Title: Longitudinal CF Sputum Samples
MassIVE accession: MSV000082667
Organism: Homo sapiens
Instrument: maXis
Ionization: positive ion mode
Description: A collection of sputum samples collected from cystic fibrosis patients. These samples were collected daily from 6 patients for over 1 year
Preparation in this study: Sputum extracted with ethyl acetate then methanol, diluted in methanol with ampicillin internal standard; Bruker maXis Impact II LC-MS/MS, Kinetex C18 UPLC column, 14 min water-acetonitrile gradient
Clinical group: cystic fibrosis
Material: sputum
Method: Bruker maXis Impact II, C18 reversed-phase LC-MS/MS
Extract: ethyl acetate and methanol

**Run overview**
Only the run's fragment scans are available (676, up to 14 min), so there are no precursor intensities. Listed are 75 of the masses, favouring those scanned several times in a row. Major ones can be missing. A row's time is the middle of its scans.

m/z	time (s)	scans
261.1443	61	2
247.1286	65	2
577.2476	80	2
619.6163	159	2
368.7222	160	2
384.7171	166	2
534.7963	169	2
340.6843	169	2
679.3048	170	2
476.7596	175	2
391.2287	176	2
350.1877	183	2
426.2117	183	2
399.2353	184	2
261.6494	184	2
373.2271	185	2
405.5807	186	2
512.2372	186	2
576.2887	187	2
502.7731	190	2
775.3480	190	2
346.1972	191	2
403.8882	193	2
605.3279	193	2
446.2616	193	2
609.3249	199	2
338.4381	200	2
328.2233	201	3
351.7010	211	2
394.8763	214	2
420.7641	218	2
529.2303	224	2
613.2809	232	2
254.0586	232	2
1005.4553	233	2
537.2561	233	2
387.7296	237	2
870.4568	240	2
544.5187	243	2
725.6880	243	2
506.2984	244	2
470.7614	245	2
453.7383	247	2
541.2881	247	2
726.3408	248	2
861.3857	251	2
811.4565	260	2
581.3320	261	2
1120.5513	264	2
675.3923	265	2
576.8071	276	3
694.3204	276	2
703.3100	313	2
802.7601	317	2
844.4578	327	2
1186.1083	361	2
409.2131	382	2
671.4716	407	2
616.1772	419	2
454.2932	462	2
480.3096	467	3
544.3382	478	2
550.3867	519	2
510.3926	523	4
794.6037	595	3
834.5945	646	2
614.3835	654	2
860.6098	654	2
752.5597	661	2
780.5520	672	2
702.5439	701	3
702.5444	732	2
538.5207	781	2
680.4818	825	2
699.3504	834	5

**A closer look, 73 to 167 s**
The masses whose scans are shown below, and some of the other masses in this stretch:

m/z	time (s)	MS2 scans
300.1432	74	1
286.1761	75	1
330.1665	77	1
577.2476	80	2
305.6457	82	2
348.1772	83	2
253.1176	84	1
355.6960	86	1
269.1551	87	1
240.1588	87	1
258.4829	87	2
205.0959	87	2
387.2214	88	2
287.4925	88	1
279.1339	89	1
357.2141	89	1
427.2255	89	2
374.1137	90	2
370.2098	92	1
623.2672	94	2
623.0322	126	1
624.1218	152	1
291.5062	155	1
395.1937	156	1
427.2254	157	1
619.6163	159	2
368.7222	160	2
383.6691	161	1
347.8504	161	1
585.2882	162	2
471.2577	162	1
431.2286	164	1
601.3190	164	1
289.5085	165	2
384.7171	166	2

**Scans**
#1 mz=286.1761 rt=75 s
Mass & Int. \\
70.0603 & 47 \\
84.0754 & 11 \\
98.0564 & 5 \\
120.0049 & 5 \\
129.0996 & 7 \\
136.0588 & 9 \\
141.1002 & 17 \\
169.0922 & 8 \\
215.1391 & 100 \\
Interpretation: Ion formula probably C13H24N3O4+. Confidence 0.50.
Ranked candidates for C13H23N3O4 [M+H]+: 0.06 CNCC(=O)N1CCCC1C(=O)NC(C(=O)O)C(C)C (in silico); 0.05 Ala-Pro-Val, CC(N)C(=O)N1CCCC1C(=O)NC(C(=O)O)C(C)C; 0.89 not listed
Peaks: m/z 215.1391 C10H19N2O3+

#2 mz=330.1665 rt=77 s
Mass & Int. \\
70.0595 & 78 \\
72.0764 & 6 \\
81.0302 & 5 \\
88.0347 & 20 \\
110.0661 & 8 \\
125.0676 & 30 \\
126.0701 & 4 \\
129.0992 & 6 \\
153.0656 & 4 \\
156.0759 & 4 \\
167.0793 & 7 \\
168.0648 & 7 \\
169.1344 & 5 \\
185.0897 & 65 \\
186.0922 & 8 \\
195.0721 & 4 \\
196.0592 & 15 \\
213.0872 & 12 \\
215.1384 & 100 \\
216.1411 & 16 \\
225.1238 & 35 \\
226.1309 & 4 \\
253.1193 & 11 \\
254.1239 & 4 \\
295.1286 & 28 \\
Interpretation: Ion formula probably C14H24N3O6+. This ion alone may not settle the call.

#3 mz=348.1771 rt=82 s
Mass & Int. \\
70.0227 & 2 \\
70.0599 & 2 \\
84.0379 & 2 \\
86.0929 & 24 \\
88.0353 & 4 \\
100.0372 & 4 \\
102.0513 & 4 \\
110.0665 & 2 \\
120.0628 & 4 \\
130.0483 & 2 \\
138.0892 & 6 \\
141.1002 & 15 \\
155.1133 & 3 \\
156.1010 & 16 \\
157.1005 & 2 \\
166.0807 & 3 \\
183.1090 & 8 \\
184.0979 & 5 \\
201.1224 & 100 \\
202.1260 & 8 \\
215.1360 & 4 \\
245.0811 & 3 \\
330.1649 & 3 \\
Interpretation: C14H26N3O7+; most likely C14H25N3O7 as [M+H]+. No structure assigned. Confidence 0.98. Likely class: Polypeptides.
Ranked candidates for C14H25N3O7 [M+H]+: 0.06 Asp-Leu-Thr, CC(C)CC(NC(=O)C(N)CC(=O)O)C(=O)NC(C(=O)O)C(C)O; 0.06 Asp-Ile-Thr, CCC(C)C(NC(=O)C(N)CC(=O)O)C(=O)NC(C(=O)O)C(C)O; 0.88 not listed
Peaks: m/z 156.1010 C8H14NO2+; m/z 201.1224 C9H17N2O3+

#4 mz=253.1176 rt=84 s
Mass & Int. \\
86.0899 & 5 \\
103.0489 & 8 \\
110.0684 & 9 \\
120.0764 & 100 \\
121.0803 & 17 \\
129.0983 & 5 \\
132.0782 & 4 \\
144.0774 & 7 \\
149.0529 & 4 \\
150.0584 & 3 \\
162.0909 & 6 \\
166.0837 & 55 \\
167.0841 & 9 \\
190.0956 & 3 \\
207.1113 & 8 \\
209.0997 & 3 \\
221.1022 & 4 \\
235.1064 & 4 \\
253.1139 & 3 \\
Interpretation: Ion formula C12H17N2O4+; adduct and structure open. Much of the strong signal is not assigned to this ion.

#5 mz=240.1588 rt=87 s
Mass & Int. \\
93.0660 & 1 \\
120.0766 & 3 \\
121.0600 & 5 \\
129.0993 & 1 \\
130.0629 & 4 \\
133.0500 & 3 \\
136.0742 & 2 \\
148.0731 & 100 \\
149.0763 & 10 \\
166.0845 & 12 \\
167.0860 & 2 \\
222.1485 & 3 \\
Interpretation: Ion formula probably C13H22NO3+. This ion alone may not settle the call. Much of the strong signal is not assigned to this ion.

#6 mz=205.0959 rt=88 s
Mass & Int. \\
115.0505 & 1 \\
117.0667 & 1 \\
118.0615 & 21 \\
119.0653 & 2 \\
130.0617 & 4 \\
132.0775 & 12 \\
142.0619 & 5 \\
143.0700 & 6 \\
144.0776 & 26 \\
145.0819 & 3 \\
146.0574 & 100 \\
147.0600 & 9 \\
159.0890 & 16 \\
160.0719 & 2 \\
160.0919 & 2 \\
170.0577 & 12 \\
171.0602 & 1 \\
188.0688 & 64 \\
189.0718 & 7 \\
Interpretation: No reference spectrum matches. No formula scored well. Neutral losses: NH3 to 188.0688, H2O + NH3 to 170.0577, CH2O2 to 159.0890. Fragments with one fitting formula: 143.0700 C7H11O3+.

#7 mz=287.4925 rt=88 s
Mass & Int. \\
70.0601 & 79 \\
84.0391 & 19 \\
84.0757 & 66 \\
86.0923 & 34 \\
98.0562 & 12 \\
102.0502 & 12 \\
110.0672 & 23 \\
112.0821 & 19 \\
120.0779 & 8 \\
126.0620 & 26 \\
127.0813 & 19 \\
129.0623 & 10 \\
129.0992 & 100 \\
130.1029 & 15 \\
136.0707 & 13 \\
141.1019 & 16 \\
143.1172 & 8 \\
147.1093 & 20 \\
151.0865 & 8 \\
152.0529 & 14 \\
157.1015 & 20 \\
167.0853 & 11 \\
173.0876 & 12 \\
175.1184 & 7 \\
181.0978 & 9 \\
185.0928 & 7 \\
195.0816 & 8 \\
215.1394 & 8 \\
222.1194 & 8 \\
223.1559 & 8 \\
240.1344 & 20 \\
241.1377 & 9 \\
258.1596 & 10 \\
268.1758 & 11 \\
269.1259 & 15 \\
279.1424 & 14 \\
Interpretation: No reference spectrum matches. No formula scored well.

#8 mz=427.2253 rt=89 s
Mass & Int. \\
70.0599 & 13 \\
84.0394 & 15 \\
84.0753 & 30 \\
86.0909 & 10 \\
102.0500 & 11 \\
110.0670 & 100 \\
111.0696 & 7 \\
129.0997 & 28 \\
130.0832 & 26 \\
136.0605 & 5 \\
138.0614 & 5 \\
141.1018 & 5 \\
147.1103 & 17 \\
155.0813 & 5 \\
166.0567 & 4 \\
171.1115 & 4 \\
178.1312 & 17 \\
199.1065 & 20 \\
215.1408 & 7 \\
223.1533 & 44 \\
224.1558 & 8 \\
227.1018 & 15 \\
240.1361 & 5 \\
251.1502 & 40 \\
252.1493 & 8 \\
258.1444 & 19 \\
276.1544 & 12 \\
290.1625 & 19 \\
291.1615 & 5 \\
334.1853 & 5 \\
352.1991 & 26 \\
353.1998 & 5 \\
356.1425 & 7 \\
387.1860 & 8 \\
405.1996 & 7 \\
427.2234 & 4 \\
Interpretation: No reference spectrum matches. No formula scored well. Fragments with one fitting formula: 155.0813 C7H11N2O2+, 141.1018 C7H13N2O+.

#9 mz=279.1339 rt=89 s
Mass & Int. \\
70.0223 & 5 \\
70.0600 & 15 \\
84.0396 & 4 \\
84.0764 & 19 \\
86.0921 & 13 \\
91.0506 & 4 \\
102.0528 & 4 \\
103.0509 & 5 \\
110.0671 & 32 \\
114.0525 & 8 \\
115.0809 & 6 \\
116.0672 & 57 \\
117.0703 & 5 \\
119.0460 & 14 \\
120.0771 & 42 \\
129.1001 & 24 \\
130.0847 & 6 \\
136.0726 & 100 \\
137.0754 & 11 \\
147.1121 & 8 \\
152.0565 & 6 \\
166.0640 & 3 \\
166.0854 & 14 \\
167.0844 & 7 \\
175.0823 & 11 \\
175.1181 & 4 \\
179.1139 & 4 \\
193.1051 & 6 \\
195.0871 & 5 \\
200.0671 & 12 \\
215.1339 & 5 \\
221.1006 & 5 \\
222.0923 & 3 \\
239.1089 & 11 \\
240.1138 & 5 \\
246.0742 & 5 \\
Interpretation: Tentatively tyrosyl-proline, NC(Cc1ccc(O)cc1)C(=O)N1CCCC1C(=O)O or a related isomer (C14H18N2O4, [M+H]+).

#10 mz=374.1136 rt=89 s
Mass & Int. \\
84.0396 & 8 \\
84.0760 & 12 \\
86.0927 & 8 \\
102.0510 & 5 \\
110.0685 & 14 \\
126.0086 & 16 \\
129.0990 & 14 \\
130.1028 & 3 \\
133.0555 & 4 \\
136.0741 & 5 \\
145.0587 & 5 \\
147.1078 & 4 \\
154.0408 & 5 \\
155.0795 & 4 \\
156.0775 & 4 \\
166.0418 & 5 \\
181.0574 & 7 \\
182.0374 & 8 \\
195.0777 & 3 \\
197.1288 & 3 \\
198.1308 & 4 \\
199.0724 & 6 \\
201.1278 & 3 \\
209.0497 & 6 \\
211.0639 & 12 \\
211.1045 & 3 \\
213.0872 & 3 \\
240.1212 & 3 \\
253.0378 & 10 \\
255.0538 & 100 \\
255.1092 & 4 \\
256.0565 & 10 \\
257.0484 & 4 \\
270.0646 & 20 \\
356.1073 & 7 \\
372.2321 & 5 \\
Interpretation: Tentatively CC(N)C(NC(=O)C(=NOC(C)(C)C(=O)O)c1csc(N)n1)C(=O)O (C13H19N5O6S, [M+H]+). Confidence 0.50. Likely class: Carboxylic acids and derivatives.
Ranked candidates for C13H19N5O6S [M+H]+: 0.50 CC(N)C(NC(=O)C(=NOC(C)(C)C(=O)O)c1csc(N)n1)C(=O)O; 0.50 not listed
Peaks: m/z 182.0374 C7H8N3OS+; m/z 211.0639 C8H11N4OS+; m/z 253.0378 C9H9N4O3S+; m/z 255.0538 C9H11N4O3S+; m/z 257.0484 C12H9N4OS+; m/z 270.0646 C9H12N5O3S+

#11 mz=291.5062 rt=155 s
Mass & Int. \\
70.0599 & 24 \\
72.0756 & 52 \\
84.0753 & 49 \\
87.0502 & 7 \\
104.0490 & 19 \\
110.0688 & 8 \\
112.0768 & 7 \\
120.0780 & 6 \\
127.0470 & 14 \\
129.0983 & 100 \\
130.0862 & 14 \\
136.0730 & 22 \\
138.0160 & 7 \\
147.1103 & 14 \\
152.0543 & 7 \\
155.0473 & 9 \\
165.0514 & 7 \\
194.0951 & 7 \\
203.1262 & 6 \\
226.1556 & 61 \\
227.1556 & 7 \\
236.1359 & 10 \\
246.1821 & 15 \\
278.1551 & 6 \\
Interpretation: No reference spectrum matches. No formula scored well.

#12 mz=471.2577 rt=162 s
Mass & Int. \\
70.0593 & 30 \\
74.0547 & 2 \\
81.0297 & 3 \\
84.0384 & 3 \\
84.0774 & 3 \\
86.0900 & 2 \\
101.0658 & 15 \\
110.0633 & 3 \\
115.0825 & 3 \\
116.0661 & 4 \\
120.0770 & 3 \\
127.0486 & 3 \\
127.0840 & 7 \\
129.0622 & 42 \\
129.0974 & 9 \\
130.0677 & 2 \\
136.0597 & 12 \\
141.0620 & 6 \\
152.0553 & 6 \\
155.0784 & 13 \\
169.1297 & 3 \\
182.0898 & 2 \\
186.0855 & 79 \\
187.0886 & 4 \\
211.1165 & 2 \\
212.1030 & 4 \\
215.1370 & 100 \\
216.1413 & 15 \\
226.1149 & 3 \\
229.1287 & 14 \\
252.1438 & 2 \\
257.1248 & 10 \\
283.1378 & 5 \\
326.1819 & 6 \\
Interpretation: C20H35N6O7+; most likely C20H34N6O7 as [M+H]+. No structure assigned. Confidence 0.77. Likely class: Polypeptides.
Peaks: m/z 136.0597 C4H10NO4+; m/z 212.1030 C9H14N3O3+; m/z 229.1287 C9H17N4O3+; m/z 326.1819 C14H24N5O4+

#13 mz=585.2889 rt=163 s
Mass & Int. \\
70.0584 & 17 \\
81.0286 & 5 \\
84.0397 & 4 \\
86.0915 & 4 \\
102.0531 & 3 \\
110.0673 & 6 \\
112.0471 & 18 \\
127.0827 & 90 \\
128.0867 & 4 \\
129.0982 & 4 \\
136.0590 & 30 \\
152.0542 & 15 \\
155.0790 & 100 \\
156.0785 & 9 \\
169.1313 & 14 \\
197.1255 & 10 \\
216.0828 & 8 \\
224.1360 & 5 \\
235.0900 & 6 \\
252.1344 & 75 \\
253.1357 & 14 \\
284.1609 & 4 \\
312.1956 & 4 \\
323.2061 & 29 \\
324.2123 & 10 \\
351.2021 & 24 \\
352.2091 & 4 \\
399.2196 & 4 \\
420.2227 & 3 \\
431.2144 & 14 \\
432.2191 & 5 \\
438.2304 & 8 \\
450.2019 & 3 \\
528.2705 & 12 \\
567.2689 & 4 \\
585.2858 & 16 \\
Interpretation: C25H41N6O10+; most likely C25H40N6O10 as [M+H]+. No structure assigned. Confidence 0.73.
Ranked candidates for C25H40N6O10 [M+H]+: 0.18 CC(C)C(NC(=O)C1CCCN1C(=O)C1CCCN1C(=O)CN)C(=O)NC(CO)C(=O)NC(CCC(=O)O)C(=O)O (in silico); 0.82 not listed
Peaks: m/z 152.0542 C4H10NO5+; m/z 155.0790 C5H9N5O+•; m/z 216.0828 C4H14N3O7+; m/z 252.1344 C12H18N3O3+; m/z 351.2021 C17H27N4O4+; m/z 585.2858 C25H41N6O10+ (precursor)

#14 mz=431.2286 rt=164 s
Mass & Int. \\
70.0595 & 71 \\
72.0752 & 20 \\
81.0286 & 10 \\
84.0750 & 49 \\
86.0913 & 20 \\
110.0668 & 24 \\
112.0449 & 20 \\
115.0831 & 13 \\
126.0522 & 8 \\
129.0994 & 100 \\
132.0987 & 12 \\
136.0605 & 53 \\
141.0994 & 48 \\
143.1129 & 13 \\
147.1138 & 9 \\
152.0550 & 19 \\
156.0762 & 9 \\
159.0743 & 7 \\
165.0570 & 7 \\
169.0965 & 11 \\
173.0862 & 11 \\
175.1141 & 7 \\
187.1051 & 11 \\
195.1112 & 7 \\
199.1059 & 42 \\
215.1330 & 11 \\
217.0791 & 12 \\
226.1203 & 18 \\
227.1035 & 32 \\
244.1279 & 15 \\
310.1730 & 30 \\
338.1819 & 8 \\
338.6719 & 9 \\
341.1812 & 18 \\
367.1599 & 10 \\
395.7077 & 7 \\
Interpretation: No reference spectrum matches. No formula scored well. Fragments with one fitting formula: 169.0965 C8H13N2O2+, 156.0762 C6H10N3O2+.

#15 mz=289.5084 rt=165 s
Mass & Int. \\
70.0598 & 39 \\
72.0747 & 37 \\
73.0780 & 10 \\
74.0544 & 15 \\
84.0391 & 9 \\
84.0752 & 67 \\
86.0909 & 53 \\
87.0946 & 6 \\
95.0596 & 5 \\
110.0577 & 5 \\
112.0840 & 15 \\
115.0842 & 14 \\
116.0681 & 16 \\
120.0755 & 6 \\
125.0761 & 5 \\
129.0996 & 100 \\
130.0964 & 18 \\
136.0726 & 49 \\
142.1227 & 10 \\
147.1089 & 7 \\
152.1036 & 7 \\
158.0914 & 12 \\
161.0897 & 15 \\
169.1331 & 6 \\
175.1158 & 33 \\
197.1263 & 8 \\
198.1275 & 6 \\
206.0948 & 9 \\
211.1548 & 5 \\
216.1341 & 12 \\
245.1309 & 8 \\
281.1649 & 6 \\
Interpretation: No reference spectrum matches. No formula scored well.

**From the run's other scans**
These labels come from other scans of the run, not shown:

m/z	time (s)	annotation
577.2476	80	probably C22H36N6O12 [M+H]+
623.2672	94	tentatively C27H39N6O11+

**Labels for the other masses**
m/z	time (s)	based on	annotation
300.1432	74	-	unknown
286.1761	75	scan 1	tentatively C13H24N3O4+
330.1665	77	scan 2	tentatively C14H24N3O6+
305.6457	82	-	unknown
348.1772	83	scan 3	probably C14H25N3O7 [M+H]+
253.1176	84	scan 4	probably C12H17N2O4+ (the spectrum may be mixed)
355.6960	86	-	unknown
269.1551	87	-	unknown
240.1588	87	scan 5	tentatively C13H22NO3+ (the spectrum may be mixed)
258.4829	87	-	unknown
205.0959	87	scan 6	unknown
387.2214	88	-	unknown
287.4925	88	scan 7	unknown
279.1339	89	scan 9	tentatively tyrosyl-proline or an isomer, C14H18N2O4 [M+H]+
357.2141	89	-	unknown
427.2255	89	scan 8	unknown
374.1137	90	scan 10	tentatively CC(N)C(NC(=O)C(=NOC(C)(C)C(=O)O)c1csc(N)n1)C(=O)O, C13H19N5O6S [M+H]+
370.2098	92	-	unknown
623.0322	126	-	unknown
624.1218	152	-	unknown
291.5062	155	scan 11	unknown
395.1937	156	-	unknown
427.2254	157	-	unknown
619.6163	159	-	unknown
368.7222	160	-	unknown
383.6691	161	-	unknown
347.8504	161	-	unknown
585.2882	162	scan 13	probably C25H40N6O10 [M+H]+
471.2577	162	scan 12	probably C20H34N6O7 [M+H]+
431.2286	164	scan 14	unknown
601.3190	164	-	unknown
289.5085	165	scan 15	unknown
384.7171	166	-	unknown